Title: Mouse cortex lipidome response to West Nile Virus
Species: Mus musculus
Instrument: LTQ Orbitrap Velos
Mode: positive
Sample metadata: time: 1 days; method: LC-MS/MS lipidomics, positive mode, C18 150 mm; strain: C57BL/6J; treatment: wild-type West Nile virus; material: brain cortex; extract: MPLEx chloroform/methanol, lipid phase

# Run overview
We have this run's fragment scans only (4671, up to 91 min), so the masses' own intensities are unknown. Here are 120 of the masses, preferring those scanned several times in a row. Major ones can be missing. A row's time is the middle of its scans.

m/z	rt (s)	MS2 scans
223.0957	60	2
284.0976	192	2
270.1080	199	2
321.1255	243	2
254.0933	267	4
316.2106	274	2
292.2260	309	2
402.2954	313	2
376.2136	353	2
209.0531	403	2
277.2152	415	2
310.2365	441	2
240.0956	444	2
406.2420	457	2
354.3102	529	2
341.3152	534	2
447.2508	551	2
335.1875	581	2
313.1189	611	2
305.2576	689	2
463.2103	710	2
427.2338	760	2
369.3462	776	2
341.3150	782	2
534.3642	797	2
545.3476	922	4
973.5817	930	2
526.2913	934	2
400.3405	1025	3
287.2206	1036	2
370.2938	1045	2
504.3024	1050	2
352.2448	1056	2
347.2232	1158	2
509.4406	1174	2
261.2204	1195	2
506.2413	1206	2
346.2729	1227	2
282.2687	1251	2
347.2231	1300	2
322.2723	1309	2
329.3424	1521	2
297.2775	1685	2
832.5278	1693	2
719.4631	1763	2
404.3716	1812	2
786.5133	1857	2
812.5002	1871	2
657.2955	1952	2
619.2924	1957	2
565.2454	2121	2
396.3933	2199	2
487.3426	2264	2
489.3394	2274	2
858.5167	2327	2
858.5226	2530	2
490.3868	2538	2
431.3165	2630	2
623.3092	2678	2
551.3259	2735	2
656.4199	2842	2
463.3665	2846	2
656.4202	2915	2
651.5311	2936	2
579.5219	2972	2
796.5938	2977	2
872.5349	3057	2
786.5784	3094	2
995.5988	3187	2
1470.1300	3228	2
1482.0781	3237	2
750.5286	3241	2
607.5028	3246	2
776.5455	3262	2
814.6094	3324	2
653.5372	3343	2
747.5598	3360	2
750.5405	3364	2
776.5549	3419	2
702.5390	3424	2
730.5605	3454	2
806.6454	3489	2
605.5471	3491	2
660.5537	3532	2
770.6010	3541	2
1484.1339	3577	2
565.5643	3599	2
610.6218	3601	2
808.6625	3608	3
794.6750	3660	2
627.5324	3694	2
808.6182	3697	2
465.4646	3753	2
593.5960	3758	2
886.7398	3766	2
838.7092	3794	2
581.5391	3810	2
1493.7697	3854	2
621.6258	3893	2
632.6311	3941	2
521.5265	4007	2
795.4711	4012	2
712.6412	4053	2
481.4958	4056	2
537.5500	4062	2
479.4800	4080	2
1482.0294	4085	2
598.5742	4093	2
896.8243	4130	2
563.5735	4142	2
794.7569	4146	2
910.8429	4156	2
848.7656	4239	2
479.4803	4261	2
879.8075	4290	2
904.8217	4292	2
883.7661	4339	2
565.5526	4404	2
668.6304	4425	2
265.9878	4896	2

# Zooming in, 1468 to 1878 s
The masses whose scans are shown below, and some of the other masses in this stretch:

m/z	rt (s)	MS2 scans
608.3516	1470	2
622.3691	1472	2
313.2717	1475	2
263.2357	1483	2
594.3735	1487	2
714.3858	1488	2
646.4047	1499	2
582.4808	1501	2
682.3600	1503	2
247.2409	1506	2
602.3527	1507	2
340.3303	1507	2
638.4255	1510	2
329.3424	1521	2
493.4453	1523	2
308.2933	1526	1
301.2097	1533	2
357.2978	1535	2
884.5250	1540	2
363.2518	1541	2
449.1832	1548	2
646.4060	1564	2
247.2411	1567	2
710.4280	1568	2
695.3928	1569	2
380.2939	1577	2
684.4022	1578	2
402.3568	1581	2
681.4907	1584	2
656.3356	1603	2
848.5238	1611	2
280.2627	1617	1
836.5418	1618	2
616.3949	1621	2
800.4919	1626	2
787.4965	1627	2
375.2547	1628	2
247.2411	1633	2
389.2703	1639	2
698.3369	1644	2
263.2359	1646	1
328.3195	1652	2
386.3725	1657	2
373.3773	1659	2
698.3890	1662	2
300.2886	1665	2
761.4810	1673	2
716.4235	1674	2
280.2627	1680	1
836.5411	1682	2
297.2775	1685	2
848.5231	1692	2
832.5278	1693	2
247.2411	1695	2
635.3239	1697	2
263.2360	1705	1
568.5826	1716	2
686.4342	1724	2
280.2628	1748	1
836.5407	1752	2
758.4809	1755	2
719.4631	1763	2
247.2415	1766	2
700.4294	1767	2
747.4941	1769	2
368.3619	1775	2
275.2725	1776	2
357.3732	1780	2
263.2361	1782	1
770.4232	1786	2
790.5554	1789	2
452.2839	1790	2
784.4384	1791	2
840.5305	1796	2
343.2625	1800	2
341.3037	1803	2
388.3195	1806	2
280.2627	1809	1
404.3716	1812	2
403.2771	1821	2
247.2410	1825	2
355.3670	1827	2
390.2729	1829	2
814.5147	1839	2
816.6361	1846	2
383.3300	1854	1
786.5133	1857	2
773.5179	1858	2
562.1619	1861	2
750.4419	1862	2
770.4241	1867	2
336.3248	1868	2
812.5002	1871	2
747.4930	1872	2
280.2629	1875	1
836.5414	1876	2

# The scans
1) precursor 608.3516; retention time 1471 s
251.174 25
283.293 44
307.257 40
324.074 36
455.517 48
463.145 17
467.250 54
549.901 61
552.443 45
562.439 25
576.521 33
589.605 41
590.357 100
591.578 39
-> Ion formula probably C29H55NO10P+. This scan alone may not settle the call.

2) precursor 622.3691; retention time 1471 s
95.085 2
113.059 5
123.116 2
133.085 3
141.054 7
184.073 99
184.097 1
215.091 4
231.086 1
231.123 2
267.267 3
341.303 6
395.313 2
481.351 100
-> The ion is C30H57NO10P+. Estimated probability 0.99.
Annotated peaks:
  481.351 = C28H49O6+ (C2H8NO4P lost)
  341.303 = C21H41O3+
  184.073 = C5H15NO4P+
  141.054 = C7H9O3+
  113.059 = C6H9O2+

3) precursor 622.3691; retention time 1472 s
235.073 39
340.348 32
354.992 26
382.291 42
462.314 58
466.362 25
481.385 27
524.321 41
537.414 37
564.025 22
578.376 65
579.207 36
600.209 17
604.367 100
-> The ion is C30H57NO10P+. This scan alone may not settle the call.

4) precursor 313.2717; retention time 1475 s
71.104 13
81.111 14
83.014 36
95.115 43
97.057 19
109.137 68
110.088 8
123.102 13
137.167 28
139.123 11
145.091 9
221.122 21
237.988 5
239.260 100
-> Ion formula probably C19H37O3+. This scan alone may not settle the call.

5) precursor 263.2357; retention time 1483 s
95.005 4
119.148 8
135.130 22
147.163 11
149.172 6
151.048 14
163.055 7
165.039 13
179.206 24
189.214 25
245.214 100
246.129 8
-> The ion is C18H31O+. This scan alone may not settle the call. Much of the strong signal is not assigned to this ion.

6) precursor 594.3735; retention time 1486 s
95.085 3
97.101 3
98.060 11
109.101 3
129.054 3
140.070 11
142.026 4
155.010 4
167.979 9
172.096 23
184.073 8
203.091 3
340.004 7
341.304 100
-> A weak lead: PE 24:1;O, C29H56NO9P, [M+H]+. Estimated probability 0.53.
Annotated peaks:
  341.304 = C21H41O3+
  184.073 = C5H15NO4P+
  172.096 = C8H14NO3+
  142.026 = C2H9NO4P+
  140.070 = C7H10NO2+
  98.060 = C5H8NO+

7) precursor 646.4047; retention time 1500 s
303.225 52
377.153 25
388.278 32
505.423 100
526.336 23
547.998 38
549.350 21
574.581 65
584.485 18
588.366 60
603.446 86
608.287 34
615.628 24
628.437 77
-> Ion formula probably C33H61NO9P+. This scan alone may not settle the call.

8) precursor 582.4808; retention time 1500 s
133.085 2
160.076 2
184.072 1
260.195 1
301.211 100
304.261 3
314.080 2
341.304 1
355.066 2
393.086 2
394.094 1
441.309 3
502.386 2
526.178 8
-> Ranked ion formulas (unconfirmed): C33H64N3O5+ 0.12.

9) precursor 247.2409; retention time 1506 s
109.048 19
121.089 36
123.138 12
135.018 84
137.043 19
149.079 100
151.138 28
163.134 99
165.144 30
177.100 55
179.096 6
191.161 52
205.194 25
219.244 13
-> The ion is C18H31+. This scan alone may not settle the call. Much of the strong signal is not assigned to this ion.

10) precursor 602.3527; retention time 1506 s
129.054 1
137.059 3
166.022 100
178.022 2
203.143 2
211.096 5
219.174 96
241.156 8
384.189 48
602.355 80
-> [M+Na]+ of C34H49N3O5, probably Cn1c(=O)n(Cc2cc(C(C)(C)C)c(O)c(C(C)(C)C)c2)c(=O)n(Cc2cc(C(C)(C)C)c(O)c(C(C)(C)C)c2)c1=O. Estimated probability 0.77.
Candidates for C34H49N3O5 [M+Na]+, with the chance of each:
  Cn1c(=O)n(Cc2cc(C(C)(C)C)c(O)c(C(C)(C)C)c2)c(=O)n(Cc2cc(C(C)(C)C)c(O)c(C(C)(C)C)c2)c1=O 0.77
  something else 0.23
Annotated peaks:
  602.355 = C34H49N3NaO5+ precursor
  384.189 = C19H27N3NaO4+
  241.156 = C15H22NaO+
  219.174 = C15H23O+ (piece *Cc1cc(C(C)(C)C)c(O)c(C(C)(C)C)c1)
  211.096 = C11H15O4+
  166.022 = C4H5N3NaO3+

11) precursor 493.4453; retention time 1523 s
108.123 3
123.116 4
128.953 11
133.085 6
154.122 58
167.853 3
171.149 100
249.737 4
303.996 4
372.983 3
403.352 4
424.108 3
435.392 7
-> Small ions: 171.149 C9H19N2O+. Ranked ion formulas (unconfirmed): C29H57N4O2+ 0.13.

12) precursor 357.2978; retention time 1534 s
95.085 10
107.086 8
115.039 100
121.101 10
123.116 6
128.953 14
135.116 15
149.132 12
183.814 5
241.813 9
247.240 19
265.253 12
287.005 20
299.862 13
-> Ion formula probably C21H41O4+. Estimated probability 0.88.
Annotated peaks:
  265.253 = C18H33O+ (C3H8O3 lost)
  149.132 = C11H17+
  135.116 = C10H15+
  123.116 = C9H15+
  121.101 = C9H13+
  115.039 = C5H7O3+
  107.086 = C8H11+
  95.085 = C7H11+

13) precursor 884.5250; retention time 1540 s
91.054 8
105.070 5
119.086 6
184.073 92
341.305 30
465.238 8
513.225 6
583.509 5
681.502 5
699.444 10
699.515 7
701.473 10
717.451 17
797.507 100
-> Ion formula probably C46H79NO13P+. Estimated probability 0.50.
Annotated peaks:
  717.451 = C34H70O13P+ (C12H9N lost)
  513.225 = C25H38O9P+
  465.238 = C25H38O6P+
  341.305 = C21H41O3+
  184.073 = C5H15NO4P+
  119.086 = C9H11+
  105.070 = C8H9+
  91.054 = C7H7+

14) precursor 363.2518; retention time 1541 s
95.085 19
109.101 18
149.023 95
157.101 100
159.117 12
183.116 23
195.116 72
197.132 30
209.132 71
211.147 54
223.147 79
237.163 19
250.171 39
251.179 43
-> Likely formula C22H34O4 ([M+H]+, ion C22H35O4+). This scan alone may not settle the call. Estimated probability 0.87.
Annotated peaks:
  251.179 = C19H23+
  250.171 = C19H22+•
  197.132 = C15H17+
  195.116 = C15H15+
  183.116 = C14H15+
  159.117 = C12H15+
  157.101 = C12H13+
  149.023 = C8H5O3+
  109.101 = C8H13+
  95.085 = C7H11+

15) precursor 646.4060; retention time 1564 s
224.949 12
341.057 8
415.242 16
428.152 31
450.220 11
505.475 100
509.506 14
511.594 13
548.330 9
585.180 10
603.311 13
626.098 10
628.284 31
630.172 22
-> Ion formula probably C33H61NO9P+. This scan alone may not settle the call.

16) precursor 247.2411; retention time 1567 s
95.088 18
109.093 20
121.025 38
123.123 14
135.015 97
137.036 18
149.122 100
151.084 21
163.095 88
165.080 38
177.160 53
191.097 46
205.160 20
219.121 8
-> The ion is C18H31+. This scan alone may not settle the call. Much of the strong signal is not assigned to this ion.

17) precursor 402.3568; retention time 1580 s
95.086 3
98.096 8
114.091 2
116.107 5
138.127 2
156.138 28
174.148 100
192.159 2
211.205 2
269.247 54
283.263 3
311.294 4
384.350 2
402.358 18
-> Likely formula C23H47NO4 ([M+H]+, ion C23H48NO4+). Estimated probability 0.98.
Annotated peaks:
  402.358 = C23H48NO4+ precursor
  311.294 = C20H39O2+ (C3H9NO2 lost)
  269.247 = C17H33O2+ (C6H15NO2 lost)
  174.148 = C9H20NO2+
  156.138 = C9H18NO+
  116.107 = C6H14NO+
  98.096 = C6H12N+

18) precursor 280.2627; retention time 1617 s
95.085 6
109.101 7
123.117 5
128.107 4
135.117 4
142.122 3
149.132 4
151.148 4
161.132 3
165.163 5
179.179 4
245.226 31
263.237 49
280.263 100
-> The ion is C18H34NO+. Estimated probability 1.00. Likely class: Fatty Acyls.
Annotated peaks:
  280.263 = C18H34NO+ precursor
  263.237 = C18H31O+ (NH3 lost)
  245.226 = C18H29+ (H2O + NH3 lost)
  179.179 = C13H23+ (C5H11NO lost)
  165.163 = C12H21+ (C6H13NO lost)
  151.148 = C11H19+ (C7H15NO lost)
  149.132 = C11H17+ (C7H17NO lost)
  142.122 = C8H16NO+ (C10H18 lost)
  135.117 = C10H15+ (C8H19NO lost)
  128.107 = C7H14NO+ (C11H20 lost)
  123.117 = C9H15+ (C9H19NO lost)
  109.101 = C8H13+ (C10H21NO lost)
  95.085 = C7H11+ (C11H23NO lost)

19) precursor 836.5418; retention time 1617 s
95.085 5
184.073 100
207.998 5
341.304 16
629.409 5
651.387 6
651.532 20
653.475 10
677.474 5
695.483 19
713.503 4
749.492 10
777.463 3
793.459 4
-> Lipid PS 40:6 (C46H78NO10P, [M+H]+); chains and positions are not fixed. Estimated probability 0.91.
Annotated peaks:
  695.483 = C36H72O10P+ (C10H7N lost)
  341.304 = C21H41O3+
  184.073 = C5H15NO4P+
  95.085 = C7H11+

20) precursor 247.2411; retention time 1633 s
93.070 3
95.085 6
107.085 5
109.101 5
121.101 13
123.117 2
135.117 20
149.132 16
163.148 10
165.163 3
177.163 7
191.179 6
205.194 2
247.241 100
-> The ion is C18H31+. Estimated probability 1.00.
Annotated peaks:
  247.241 = C18H31+ precursor
  205.194 = C15H25+ (C3H6 lost)
  191.179 = C14H23+ (C4H8 lost)
  177.163 = C13H21+ (C5H10 lost)
  165.163 = C12H21+ (C6H10 lost)
  163.148 = C12H19+ (C6H12 lost)
  149.132 = C11H17+ (C7H14 lost)
  135.117 = C10H15+ (C8H16 lost)
  123.117 = C9H15+ (C9H16 lost)
  121.101 = C9H13+ (C9H18 lost)
  109.101 = C8H13+ (C10H18 lost)
  107.085 = C8H11+ (C10H20 lost)
  95.085 = C7H11+ (C11H20 lost)
  93.070 = C7H9+ (C11H22 lost)

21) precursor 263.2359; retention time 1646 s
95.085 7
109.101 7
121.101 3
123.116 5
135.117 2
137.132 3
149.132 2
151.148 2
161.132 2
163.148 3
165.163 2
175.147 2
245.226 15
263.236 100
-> The ion is C18H31O+. Estimated probability 1.00.
Annotated peaks:
  263.236 = C18H31O+ precursor
  245.226 = C18H29+ (H2O lost)
  175.147 = C13H19+ (C5H12O lost)
  165.163 = C12H21+ (C6H10O lost)
  163.148 = C12H19+ (C6H12O lost)
  161.132 = C12H17+ (C6H14O lost)
  151.148 = C11H19+ (C7H12O lost)
  149.132 = C11H17+ (C7H14O lost)
  137.132 = C10H17+ (C8H14O lost)
  135.117 = C10H15+ (C8H16O lost)
  123.116 = C9H15+ (C9H16O lost)
  121.101 = C9H13+ (C9H18O lost)
  109.101 = C8H13+ (C10H18O lost)
  95.085 = C7H11+ (C11H20O lost)

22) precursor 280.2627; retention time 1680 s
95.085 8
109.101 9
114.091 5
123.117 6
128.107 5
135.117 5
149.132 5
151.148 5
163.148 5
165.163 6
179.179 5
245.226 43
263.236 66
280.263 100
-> The ion is C18H34NO+. Estimated probability 1.00. Likely class: Fatty Acyls.
Annotated peaks:
  280.263 = C18H34NO+ precursor
  263.236 = C18H31O+ (NH3 lost)
  245.226 = C18H29+ (H2O + NH3 lost)
  179.179 = C13H23+ (C5H11NO lost)
  165.163 = C12H21+ (C6H13NO lost)
  163.148 = C12H19+ (C6H15NO lost)
  151.148 = C11H19+ (C7H15NO lost)
  149.132 = C11H17+ (C7H17NO lost)
  135.117 = C10H15+ (C8H19NO lost)
  128.107 = C7H14NO+ (C11H20 lost)
  123.117 = C9H15+ (C9H19NO lost)
  114.091 = C6H12NO+ (C12H22 lost)
  109.101 = C8H13+ (C10H21NO lost)
  95.085 = C7H11+ (C11H23NO lost)

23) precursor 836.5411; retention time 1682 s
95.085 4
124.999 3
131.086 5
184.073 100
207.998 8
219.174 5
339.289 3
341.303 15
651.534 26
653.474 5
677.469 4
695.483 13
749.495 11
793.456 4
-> Lipid PS 40:6 (C46H78NO10P, [M+H]+); chains and positions are not fixed. Estimated probability 0.91.
Annotated peaks:
  677.469 = C43H66O4P+
  341.303 = C21H41O3+
  219.174 = C15H23O+
  184.073 = C5H15NO4P+
  131.086 = C10H11+
  95.085 = C7H11+

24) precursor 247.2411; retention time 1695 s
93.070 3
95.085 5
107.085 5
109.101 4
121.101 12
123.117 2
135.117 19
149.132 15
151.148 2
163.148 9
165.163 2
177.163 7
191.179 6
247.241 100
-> The ion is C18H31+. Estimated probability 1.00.
Annotated peaks:
  247.241 = C18H31+ precursor
  191.179 = C14H23+ (C4H8 lost)
  177.163 = C13H21+ (C5H10 lost)
  165.163 = C12H21+ (C6H10 lost)
  163.148 = C12H19+ (C6H12 lost)
  151.148 = C11H19+ (C7H12 lost)
  149.132 = C11H17+ (C7H14 lost)
  135.117 = C10H15+ (C8H16 lost)
  123.117 = C9H15+ (C9H16 lost)
  121.101 = C9H13+ (C9H18 lost)
  109.101 = C8H13+ (C10H18 lost)
  107.085 = C8H11+ (C10H20 lost)
  95.085 = C7H11+ (C11H20 lost)
  93.070 = C7H9+ (C11H22 lost)

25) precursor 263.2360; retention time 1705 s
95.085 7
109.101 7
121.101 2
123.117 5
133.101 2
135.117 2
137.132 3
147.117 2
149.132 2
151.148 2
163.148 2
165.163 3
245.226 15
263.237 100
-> The ion is C18H31O+. Estimated probability 1.00. Likely class: Fatty Acyls.
Annotated peaks:
  263.237 = C18H31O+ precursor
  245.226 = C18H29+ (H2O lost)
  165.163 = C12H21+ (C6H10O lost)
  163.148 = C12H19+ (C6H12O lost)
  151.148 = C11H19+ (C7H12O lost)
  149.132 = C11H17+ (C7H14O lost)
  147.117 = C11H15+ (C7H16O lost)
  137.132 = C10H17+ (C8H14O lost)
  135.117 = C10H15+ (C8H16O lost)
  133.101 = C10H13+ (C8H18O lost)
  123.117 = C9H15+ (C9H16O lost)
  121.101 = C9H13+ (C9H18O lost)
  109.101 = C8H13+ (C10H18O lost)
  95.085 = C7H11+ (C11H20O lost)

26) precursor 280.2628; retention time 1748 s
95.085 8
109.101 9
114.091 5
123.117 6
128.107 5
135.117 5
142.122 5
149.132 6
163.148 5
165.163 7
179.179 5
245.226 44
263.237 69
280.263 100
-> The ion is C18H34NO+. Estimated probability 1.00.
Annotated peaks:
  280.263 = C18H34NO+ precursor
  263.237 = C18H31O+ (NH3 lost)
  245.226 = C18H29+ (H2O + NH3 lost)
  179.179 = C13H23+ (C5H11NO lost)
  165.163 = C12H21+ (C6H13NO lost)
  163.148 = C12H19+ (C6H15NO lost)
  149.132 = C11H17+ (C7H17NO lost)
  142.122 = C8H16NO+ (C10H18 lost)
  135.117 = C10H15+ (C8H19NO lost)
  128.107 = C7H14NO+ (C11H20 lost)
  123.117 = C9H15+ (C9H19NO lost)
  114.091 = C6H12NO+ (C12H22 lost)
  109.101 = C8H13+ (C10H21NO lost)
  95.085 = C7H11+ (C11H23NO lost)

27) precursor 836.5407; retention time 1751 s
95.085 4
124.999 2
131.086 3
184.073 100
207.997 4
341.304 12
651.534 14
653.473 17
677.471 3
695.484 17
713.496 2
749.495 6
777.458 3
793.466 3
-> Lipid PS 40:6 (C46H78NO10P, [M+H]+); chains and positions are not fixed. Estimated probability 0.92.
Annotated peaks:
  341.304 = C21H41O3+
  184.073 = C5H15NO4P+

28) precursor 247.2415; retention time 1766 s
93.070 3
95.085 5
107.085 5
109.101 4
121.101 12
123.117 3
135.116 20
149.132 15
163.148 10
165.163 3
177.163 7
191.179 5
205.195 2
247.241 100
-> The ion is C18H31+. Estimated probability 1.00.
Annotated peaks:
  247.241 = C18H31+ precursor
  205.195 = C15H25+ (C3H6 lost)
  191.179 = C14H23+ (C4H8 lost)
  177.163 = C13H21+ (C5H10 lost)
  165.163 = C12H21+ (C6H10 lost)
  163.148 = C12H19+ (C6H12 lost)
  149.132 = C11H17+ (C7H14 lost)
  135.116 = C10H15+ (C8H16 lost)
  123.117 = C9H15+ (C9H16 lost)
  121.101 = C9H13+ (C9H18 lost)
  109.101 = C8H13+ (C10H18 lost)
  107.085 = C8H11+ (C10H20 lost)
  95.085 = C7H11+ (C11H20 lost)
  93.070 = C7H9+ (C11H22 lost)

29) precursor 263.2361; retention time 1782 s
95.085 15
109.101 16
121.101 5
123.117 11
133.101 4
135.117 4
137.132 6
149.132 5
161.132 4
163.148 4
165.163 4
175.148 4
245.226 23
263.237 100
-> The ion is C18H31O+. Estimated probability 1.00. Likely class: Fatty Acyls.
Annotated peaks:
  263.237 = C18H31O+ precursor
  245.226 = C18H29+ (H2O lost)
  175.148 = C13H19+ (C5H12O lost)
  165.163 = C12H21+ (C6H10O lost)
  163.148 = C12H19+ (C6H12O lost)
  161.132 = C12H17+ (C6H14O lost)
  149.132 = C11H17+ (C7H14O lost)
  137.132 = C10H17+ (C8H14O lost)
  135.117 = C10H15+ (C8H16O lost)
  133.101 = C10H13+ (C8H18O lost)
  123.117 = C9H15+ (C9H16O lost)
  121.101 = C9H13+ (C9H18O lost)
  109.101 = C8H13+ (C10H18O lost)
  95.085 = C7H11+ (C11H20O lost)

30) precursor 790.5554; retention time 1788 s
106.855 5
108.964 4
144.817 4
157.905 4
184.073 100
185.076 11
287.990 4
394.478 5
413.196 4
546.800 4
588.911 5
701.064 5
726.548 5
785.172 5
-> The ion is C42H81NO10P+. Estimated probability 0.92.
Annotated peaks:
  413.196 = C24H29O6+
  184.073 = C5H15NO4P+

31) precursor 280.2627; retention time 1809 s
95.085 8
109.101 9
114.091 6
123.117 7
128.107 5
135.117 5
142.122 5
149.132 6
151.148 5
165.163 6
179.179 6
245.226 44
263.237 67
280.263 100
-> The ion is C18H34NO+. Estimated probability 1.00. Likely class: Fatty Acyls.
Annotated peaks:
  280.263 = C18H34NO+ precursor
  263.237 = C18H31O+ (NH3 lost)
  245.226 = C18H29+ (H2O + NH3 lost)
  179.179 = C13H23+ (C5H11NO lost)
  165.163 = C12H21+ (C6H13NO lost)
  151.148 = C11H19+ (C7H15NO lost)
  149.132 = C11H17+ (C7H17NO lost)
  142.122 = C8H16NO+ (C10H18 lost)
  135.117 = C10H15+ (C8H19NO lost)
  128.107 = C7H14NO+ (C11H20 lost)
  123.117 = C9H15+ (C9H19NO lost)
  114.091 = C6H12NO+ (C12H22 lost)
  109.101 = C8H13+ (C10H21NO lost)
  95.085 = C7H11+ (C11H23NO lost)

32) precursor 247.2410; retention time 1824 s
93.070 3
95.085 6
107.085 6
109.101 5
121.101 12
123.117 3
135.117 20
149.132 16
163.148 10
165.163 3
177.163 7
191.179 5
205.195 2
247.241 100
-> The ion is C18H31+. Estimated probability 1.00.
Annotated peaks:
  247.241 = C18H31+ precursor
  205.195 = C15H25+ (C3H6 lost)
  191.179 = C14H23+ (C4H8 lost)
  177.163 = C13H21+ (C5H10 lost)
  165.163 = C12H21+ (C6H10 lost)
  163.148 = C12H19+ (C6H12 lost)
  149.132 = C11H17+ (C7H14 lost)
  135.117 = C10H15+ (C8H16 lost)
  123.117 = C9H15+ (C9H16 lost)
  121.101 = C9H13+ (C9H18 lost)
  109.101 = C8H13+ (C10H18 lost)
  107.085 = C8H11+ (C10H20 lost)
  95.085 = C7H11+ (C11H20 lost)
  93.070 = C7H9+ (C11H22 lost)

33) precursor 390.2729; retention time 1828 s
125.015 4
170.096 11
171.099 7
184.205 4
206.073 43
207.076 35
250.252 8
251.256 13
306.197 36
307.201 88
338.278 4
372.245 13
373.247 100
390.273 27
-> Best formula C22H35N3O3 as [M+H]+; not identified further.
Annotated peaks:
  390.273 = C22H36N3O3+ precursor
  373.247 = C22H33N2O3+ (NH3 lost)
  307.201 = C17H27N2O3+ (C5H9N lost)
  250.252 = C17H32N+ (C5H4N2O3 lost)
  207.076 = C10H11N2O3+ (C12H25N lost)
  206.073 = C15H10O+•
  184.205 = C12H26N+
  170.096 = C12H12N+

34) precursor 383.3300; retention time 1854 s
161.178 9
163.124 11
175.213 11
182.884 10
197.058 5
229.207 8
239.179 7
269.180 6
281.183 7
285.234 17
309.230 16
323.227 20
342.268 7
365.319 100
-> Ion formula probably C27H43O+. Estimated probability 0.53.
Annotated peaks:
  365.319 = C27H41+ (H2O lost)
  239.179 = C18H23+ (C9H20O lost)

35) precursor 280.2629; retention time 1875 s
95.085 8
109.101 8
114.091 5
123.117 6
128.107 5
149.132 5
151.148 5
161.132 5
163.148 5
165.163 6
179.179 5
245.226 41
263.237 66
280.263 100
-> The ion is C18H34NO+. Estimated probability 1.00.
Annotated peaks:
  280.263 = C18H34NO+ precursor
  263.237 = C18H31O+ (NH3 lost)
  245.226 = C18H29+ (H2O + NH3 lost)
  179.179 = C13H23+ (C5H11NO lost)
  165.163 = C12H21+ (C6H13NO lost)
  163.148 = C12H19+ (C6H15NO lost)
  151.148 = C11H19+ (C7H15NO lost)
  149.132 = C11H17+ (C7H17NO lost)
  128.107 = C7H14NO+ (C11H20 lost)
  123.117 = C9H15+ (C9H19NO lost)
  114.091 = C6H12NO+ (C12H22 lost)
  109.101 = C8H13+ (C10H21NO lost)
  95.085 = C7H11+ (C11H23NO lost)

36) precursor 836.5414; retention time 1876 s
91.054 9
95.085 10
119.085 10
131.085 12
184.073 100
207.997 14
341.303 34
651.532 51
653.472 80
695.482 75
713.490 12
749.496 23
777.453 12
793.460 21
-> Lipid PS 40:6 (C46H78NO10P, [M+H]+); chains and positions are not fixed. Estimated probability 0.91.
Annotated peaks:
  713.490 = C43H70O6P+ (C3H9NO4 lost)
  695.482 = C36H72O10P+ (C10H7N lost)
  653.472 = C34H70O9P+ (C12H9NO lost)
  341.303 = C21H41O3+
  184.073 = C5H15NO4P+
  131.085 = C10H11+
  119.085 = C9H11+
  95.085 = C7H11+
  91.054 = C7H7+

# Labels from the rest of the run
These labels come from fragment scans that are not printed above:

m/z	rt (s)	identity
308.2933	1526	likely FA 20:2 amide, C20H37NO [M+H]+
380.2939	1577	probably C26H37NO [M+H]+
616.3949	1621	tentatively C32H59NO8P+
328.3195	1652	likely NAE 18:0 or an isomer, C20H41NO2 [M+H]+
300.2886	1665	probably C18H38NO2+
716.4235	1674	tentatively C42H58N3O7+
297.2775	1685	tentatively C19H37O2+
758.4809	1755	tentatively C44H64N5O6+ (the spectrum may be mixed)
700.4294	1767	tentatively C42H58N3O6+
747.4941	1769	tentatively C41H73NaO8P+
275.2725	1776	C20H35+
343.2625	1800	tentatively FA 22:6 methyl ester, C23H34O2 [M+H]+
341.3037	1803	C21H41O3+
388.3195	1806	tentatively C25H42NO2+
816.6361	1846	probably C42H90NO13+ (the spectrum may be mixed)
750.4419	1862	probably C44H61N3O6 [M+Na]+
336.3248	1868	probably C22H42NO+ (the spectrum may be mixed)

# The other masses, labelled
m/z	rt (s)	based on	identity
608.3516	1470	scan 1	tentatively C29H55NO10P+
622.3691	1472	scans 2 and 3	C30H57NO10P+
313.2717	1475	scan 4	tentatively C19H37O3+
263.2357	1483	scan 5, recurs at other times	probably C18H31O+ (the spectrum may be mixed) (perhaps background, or a peak's tail)
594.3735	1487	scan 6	tentatively PE 24:1;O, C29H56NO9P [M+H]+
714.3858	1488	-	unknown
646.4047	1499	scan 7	tentatively C33H61NO9P+
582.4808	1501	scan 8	unknown
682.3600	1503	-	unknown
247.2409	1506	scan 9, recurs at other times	probably C18H31+ (the spectrum may be mixed) (perhaps background, or a peak's tail)
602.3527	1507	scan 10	likely Cn1c(=O)n(Cc2cc(C(C)(C)C)c(O)c(C(C)(C)C)c2)c(=O)n(Cc2cc(C(C)(C)C)c(O)c(C(C)(C)C)c2)c1=O, C34H49N3O5 [M+Na]+, usually a lab contaminant
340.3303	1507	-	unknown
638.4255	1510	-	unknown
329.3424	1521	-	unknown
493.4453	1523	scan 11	unknown
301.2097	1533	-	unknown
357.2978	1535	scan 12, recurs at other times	tentatively C21H41O4+ (perhaps background, or a peak's tail)
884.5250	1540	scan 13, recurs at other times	tentatively C46H79NO13P+ (perhaps background, or a peak's tail)
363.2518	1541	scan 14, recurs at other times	probably C22H34O4 [M+H]+ (perhaps background, or a peak's tail)
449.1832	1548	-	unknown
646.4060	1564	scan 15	tentatively C33H61NO9P+
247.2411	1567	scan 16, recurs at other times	probably C18H31+ (the spectrum may be mixed) (perhaps background, or a peak's tail)
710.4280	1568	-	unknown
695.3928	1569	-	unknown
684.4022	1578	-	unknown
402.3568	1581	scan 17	probably C23H47NO4 [M+H]+
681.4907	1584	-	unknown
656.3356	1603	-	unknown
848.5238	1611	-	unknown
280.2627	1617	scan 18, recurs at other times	C18H34NO+ (perhaps background, or a peak's tail)
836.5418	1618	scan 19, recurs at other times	PS 40:6, C46H78NO10P [M+H]+ (perhaps background, or a peak's tail)
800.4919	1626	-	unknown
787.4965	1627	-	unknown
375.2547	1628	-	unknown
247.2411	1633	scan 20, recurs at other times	C18H31+ (perhaps background, or a peak's tail)
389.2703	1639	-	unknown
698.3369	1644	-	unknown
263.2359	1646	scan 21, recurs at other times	C18H31O+ (perhaps background, or a peak's tail)
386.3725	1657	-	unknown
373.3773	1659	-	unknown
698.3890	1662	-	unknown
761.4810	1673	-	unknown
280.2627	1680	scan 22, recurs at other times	C18H34NO+ (perhaps background, or a peak's tail)
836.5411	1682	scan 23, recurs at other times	PS 40:6, C46H78NO10P [M+H]+ (perhaps background, or a peak's tail)
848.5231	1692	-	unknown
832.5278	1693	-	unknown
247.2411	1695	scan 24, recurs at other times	C18H31+ (perhaps background, or a peak's tail)
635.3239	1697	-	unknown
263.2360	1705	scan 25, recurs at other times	C18H31O+ (perhaps background, or a peak's tail)
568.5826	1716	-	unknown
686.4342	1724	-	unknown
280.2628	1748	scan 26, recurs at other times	C18H34NO+ (perhaps background, or a peak's tail)
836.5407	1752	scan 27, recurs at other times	PS 40:6, C46H78NO10P [M+H]+ (perhaps background, or a peak's tail)
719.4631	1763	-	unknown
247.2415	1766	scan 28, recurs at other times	C18H31+ (perhaps background, or a peak's tail)
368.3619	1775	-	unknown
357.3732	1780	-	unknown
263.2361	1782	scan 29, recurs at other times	C18H31O+ (perhaps background, or a peak's tail)
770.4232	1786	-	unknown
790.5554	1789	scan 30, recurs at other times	C42H81NO10P+ (perhaps background, or a peak's tail)
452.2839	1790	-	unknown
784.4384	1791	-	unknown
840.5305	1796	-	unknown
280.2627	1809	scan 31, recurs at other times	C18H34NO+ (perhaps background, or a peak's tail)
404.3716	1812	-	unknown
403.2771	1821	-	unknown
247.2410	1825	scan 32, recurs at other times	C18H31+ (perhaps background, or a peak's tail)
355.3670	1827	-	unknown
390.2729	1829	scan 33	probably C22H35N3O3 [M+H]+
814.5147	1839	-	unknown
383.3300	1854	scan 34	tentatively C27H43O+
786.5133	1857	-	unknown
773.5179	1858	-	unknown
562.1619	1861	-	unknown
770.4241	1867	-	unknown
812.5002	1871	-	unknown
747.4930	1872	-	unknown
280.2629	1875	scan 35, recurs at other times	C18H34NO+ (perhaps background, or a peak's tail)
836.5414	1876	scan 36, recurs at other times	PS 40:6, C46H78NO10P [M+H]+ (perhaps background, or a peak's tail)